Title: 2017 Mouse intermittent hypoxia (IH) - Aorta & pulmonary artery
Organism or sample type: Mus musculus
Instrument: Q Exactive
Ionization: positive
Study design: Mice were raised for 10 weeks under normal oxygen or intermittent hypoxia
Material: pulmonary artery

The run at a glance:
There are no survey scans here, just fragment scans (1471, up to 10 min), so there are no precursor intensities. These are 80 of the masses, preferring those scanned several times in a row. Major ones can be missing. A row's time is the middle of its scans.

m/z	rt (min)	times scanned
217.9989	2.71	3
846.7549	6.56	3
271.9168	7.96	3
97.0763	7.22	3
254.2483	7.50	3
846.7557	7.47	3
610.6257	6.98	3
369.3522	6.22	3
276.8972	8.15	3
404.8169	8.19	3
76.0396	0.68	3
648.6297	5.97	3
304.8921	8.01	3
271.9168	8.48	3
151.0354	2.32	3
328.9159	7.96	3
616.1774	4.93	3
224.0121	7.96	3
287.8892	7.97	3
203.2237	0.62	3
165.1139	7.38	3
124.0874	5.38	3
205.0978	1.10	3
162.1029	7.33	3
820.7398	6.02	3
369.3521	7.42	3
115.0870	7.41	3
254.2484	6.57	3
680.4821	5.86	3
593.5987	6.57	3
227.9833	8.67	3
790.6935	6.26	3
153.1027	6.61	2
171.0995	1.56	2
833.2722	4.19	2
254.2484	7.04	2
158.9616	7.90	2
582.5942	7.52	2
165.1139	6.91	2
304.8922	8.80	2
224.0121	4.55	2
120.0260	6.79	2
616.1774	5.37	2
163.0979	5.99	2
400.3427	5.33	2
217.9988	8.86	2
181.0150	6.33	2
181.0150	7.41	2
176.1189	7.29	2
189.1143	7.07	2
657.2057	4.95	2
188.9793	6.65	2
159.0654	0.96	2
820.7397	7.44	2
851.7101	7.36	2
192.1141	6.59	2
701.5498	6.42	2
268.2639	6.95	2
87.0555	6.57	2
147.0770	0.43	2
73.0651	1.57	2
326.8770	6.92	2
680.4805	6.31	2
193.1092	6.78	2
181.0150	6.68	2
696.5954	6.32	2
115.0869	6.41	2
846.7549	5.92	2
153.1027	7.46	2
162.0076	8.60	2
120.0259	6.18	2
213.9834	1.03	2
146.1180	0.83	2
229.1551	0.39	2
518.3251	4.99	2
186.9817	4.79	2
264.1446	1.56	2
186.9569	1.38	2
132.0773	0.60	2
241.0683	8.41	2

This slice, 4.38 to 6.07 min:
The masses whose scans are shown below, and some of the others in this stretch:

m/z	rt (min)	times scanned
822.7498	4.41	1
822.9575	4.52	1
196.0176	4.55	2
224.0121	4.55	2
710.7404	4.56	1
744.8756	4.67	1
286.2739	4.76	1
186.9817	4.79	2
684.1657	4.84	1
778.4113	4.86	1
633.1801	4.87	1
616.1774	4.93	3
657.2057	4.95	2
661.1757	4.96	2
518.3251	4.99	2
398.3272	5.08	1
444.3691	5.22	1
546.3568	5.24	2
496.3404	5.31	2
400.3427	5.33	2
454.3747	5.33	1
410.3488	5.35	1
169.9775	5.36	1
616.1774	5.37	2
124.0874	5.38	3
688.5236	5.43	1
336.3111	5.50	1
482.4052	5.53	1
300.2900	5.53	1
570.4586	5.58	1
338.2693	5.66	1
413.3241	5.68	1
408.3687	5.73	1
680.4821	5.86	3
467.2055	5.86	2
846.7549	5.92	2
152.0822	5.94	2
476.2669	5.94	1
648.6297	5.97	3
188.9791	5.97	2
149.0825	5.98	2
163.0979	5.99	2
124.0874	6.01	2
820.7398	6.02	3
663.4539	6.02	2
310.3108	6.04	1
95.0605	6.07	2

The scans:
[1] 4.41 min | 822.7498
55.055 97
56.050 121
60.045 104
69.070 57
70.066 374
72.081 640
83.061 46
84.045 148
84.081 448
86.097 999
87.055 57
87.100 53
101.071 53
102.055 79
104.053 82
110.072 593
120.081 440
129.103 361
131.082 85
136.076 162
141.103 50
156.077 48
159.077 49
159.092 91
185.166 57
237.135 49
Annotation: Small ions: 120.081 C8H10N+, 110.072 C5H8N3+, 86.097 C5H12N+, 84.081 C5H10N+, 72.081 C4H10N+. Commonly read as 120.081 (phenylalanine immonium), 110.072 (histidine immonium), 86.097 (leucine or isoleucine immonium), though other structures fit. No formula scored well. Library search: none.

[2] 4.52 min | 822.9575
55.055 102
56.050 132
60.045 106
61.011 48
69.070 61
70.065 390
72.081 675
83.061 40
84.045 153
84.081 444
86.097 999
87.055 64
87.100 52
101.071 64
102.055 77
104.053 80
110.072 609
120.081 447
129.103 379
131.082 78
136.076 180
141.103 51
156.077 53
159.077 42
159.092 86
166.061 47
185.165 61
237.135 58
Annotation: Small ions: 120.081 C8H10N+, 110.072 C5H8N3+, 86.097 C5H12N+, 84.081 C5H10N+, 72.081 C4H10N+. Commonly read as 120.081 (phenylalanine immonium), 110.072 (histidine immonium), 86.097 (leucine or isoleucine immonium), though other structures fit. No formula scored well. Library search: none.

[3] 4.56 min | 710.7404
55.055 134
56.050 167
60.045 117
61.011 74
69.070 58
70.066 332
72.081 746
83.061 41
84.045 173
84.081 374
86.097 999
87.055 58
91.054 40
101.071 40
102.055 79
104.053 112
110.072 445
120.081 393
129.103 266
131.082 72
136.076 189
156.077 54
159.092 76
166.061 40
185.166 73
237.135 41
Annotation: Small ions: 120.081 C8H10N+, 110.072 C5H8N3+, 86.097 C5H12N+, 84.081 C5H10N+, 72.081 C4H10N+. Commonly read as 120.081 (phenylalanine immonium), 110.072 (histidine immonium), 86.097 (leucine or isoleucine immonium), though other structures fit. No formula scored well. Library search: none.

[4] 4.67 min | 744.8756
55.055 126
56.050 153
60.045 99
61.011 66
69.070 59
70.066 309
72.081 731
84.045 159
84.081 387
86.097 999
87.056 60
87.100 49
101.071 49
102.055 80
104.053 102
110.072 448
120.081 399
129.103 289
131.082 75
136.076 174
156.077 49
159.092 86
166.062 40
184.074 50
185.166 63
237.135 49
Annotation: Small ions: 120.081 C8H10N+, 110.072 C5H8N3+, 86.097 C5H12N+, 84.081 C5H10N+, 72.081 C4H10N+. Commonly read as 120.081 (phenylalanine immonium), 110.072 (histidine immonium), 84.081 (lysine or pipecolate immonium), though other structures fit. No formula scored well. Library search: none.

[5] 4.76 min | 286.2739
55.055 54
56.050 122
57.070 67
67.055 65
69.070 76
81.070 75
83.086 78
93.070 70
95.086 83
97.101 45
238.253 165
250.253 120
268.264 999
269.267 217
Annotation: Mass differences fit H2O to 268.264, 2 H2O to 250.253. Assigned product ions: 268.264 C17H34NO+, 250.253 C17H32N+, 238.253 C16H32N+, 56.050 C3H6N+. Likely formula C17H35NO2 ([M+H]+, ion C17H36NO2+). Likely class: Organooxygen compounds.

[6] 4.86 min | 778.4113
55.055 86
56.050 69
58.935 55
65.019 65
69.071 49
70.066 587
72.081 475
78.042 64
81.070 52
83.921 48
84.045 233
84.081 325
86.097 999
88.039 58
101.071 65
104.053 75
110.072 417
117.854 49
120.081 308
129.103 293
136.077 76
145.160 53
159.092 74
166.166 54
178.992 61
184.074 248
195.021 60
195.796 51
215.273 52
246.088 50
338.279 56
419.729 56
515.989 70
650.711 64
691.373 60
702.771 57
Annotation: Small ions: 110.072 C5H8N3+, 86.097 C5H12N+, 84.081 C5H10N+, 72.081 C4H10N+, 70.066 C4H8N+. Commonly read as 110.072 (histidine immonium), 84.081 (lysine or pipecolate immonium), 70.066 (proline immonium), though other structures fit. No formula scored well. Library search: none.

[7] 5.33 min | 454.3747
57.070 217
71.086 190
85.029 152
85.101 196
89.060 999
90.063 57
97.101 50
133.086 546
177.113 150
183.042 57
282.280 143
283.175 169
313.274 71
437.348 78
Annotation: Tentatively CCCCCCCCCCCOCCOCCOCCOCCOCCOCCO or a related isomer (C23H48O7, [M+NH4]+). Likely class: Organooxygen compounds.

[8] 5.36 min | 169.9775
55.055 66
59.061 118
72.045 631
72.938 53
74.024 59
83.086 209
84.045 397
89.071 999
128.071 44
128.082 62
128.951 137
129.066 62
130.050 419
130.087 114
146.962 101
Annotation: Small ions: 74.024 C2H4NO2+. No formula scored well. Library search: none.

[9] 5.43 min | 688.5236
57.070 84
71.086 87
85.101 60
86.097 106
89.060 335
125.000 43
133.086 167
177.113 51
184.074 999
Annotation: Small ions: 133.086 C6H13O3+, 89.060 C4H9O2+, 86.097 C5H12N+, 71.086 C5H11+, 57.070 C4H9+. Commonly read as 133.086 (polyethylene glycol unit), 89.060 (polyethylene glycol unit), though other structures fit. No formula scored well. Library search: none.

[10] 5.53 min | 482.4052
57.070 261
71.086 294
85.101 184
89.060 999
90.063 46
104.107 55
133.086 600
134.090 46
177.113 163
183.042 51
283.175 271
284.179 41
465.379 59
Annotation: Fragments: 465.379 C25H53O7+, 283.175 C12H27O7+, 85.101 C6H13+, 71.086 C5H11+, 57.070 C4H9+. Likely formula C25H52O7 ([M+NH4]+, ion C25H56NO7+). Likely class: Organooxygen compounds.
Chance of each structure for C25H52O7 [M+NH4]+: CCCCCCCCCCCCCOCCOCCOCCOCCOCCOCCO, p=0.28; CCCCCCCCCCCC(C)OCCOCCOCCOCCOCCOCCO (in silico), p=0.06; something else, p=0.66

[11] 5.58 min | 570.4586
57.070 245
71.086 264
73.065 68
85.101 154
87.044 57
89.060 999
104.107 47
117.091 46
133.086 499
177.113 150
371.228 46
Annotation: Tentatively CCCCCCCCCCCCCOCCOCCOCCOCCOCCOCCOCCOCCO or a related isomer (C29H60O9, [M+NH4]+). Likely class: Organooxygen compounds.
Chance of each structure for C29H60O9 [M+NH4]+: CCCCCCCCCCCCCOCCOCCOCCOCCOCCOCCOCCOCCO, p=0.41; CC(C)CCCCCCCCCCOCCOCCOCCOCCOCCOCCOCCOCCO, p=0.10; something else, p=0.49

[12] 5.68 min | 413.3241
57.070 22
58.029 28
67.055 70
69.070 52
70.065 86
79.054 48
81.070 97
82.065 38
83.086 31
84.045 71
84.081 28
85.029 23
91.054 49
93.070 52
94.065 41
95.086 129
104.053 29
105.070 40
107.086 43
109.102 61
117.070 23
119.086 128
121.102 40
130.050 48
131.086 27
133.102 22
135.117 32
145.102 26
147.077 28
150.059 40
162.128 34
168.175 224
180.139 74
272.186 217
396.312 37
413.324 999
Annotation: Small ions: 168.175 C11H22N+, 119.086 C9H11+, 95.086 C7H11+, 81.070 C6H9+, 70.065 C4H8N+. Commonly read as 70.065 (proline immonium), though other structures fit. Tentative formulas, best first: C20H41N6O3+ 0.21. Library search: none.

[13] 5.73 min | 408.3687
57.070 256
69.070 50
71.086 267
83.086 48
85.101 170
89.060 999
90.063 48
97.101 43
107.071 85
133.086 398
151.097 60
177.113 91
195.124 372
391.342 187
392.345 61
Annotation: Mass differences fit NH3 to 391.342. Tentatively 2-[2-[2-(2-tetradecoxyethoxy)ethoxy]ethoxy]ethanol, CCCCCCCCCCCCCCOCCOCCOCCOCCO or a related isomer (C22H46O5, [M+NH4]+). Likely class: Organooxygen compounds.

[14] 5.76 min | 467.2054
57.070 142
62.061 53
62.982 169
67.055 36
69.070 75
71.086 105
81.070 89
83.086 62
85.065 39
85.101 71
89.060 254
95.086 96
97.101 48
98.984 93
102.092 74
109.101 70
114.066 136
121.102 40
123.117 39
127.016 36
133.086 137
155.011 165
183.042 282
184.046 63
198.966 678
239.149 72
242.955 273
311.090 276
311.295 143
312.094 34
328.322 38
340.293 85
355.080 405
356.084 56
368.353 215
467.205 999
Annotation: Small ions: 133.086 C6H13O3+, 114.066 C4H8N3O+, 89.060 C4H9O2+, 71.086 C5H11+, 57.070 C4H9+. Commonly read as 133.086 (polyethylene glycol unit), 89.060 (polyethylene glycol unit), though other structures fit. No formula scored well. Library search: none.

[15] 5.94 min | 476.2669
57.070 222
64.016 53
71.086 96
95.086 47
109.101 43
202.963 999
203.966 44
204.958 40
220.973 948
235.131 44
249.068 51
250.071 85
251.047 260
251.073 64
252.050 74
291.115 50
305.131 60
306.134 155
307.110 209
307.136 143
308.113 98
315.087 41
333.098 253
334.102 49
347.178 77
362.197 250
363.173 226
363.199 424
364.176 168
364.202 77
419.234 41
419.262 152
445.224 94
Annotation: Small ions: 71.086 C5H11+, 57.070 C4H9+. No formula scored well. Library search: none.

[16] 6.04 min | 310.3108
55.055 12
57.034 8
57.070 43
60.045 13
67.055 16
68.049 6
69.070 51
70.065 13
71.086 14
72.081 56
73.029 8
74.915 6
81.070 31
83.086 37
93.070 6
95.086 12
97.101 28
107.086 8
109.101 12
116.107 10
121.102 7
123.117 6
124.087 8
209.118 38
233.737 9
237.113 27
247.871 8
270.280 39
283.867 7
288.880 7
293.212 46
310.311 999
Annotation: Peaks explained: 270.280 C17H36NO+, 83.086 C6H11+, 81.070 C6H9+, 72.081 C4H10N+, 69.070 C5H9+, 57.070 C4H9+. Ion formula probably C20H40NO+. Possibly formed in the source.

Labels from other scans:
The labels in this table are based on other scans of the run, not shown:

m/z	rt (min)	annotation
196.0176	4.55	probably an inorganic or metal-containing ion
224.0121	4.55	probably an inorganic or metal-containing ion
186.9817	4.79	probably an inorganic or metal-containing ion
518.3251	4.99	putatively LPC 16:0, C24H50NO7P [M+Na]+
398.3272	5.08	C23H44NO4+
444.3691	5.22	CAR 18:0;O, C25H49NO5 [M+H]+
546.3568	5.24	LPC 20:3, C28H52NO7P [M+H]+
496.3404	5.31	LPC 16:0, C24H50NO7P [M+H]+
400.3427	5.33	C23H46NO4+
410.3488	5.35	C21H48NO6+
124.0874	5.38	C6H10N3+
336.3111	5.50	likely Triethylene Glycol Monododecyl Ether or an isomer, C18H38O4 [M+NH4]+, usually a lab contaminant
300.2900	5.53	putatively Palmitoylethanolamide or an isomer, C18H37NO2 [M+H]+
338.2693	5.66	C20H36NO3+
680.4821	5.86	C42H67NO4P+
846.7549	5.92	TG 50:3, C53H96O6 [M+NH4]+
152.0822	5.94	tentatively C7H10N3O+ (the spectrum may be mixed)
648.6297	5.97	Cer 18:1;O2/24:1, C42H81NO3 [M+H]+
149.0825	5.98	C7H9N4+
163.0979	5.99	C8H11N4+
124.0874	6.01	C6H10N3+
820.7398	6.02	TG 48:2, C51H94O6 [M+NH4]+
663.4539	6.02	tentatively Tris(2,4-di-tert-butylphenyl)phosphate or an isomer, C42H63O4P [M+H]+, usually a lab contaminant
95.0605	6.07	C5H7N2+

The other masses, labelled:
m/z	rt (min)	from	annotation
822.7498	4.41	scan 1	not assigned
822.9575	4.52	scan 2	not assigned
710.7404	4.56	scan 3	not assigned
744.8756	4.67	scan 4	not assigned
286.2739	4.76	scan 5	probably C17H35NO2 [M+H]+
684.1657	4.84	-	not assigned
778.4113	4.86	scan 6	not assigned
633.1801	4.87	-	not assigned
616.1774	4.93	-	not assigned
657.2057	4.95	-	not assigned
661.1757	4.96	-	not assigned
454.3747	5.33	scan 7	tentatively CCCCCCCCCCCOCCOCCOCCOCCOCCOCCO or an isomer, C23H48O7 [M+NH4]+, usually a lab contaminant
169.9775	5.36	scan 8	not assigned
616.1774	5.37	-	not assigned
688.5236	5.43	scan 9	not assigned
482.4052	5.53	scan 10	probably C25H52O7 [M+NH4]+
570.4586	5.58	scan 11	tentatively CCCCCCCCCCCCCOCCOCCOCCOCCOCCOCCOCCOCCO or an isomer, C29H60O9 [M+NH4]+, usually a lab contaminant
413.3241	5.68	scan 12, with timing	probably [M+Na]+ of the molecule that gives 408.3687 (C22H46O5), usually a lab contaminant
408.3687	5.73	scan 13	tentatively 2-[2-[2-(2-tetradecoxyethoxy)ethoxy]ethoxy]ethanol or an isomer, C22H46O5 [M+NH4]+, usually a lab contaminant
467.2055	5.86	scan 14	not assigned
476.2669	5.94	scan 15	not assigned
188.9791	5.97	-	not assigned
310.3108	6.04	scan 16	tentatively C20H40NO+

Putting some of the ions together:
- At 5.73 min, 2 masses probably come from one molecule, tentatively 2-[2-[2-(2-tetradecoxyethoxy)ethoxy]ethoxy]ethanol or an isomer (C22H46O5), usually a lab contaminant: 408.3687 [M+NH4]+ and 413.3241 [M+Na]+.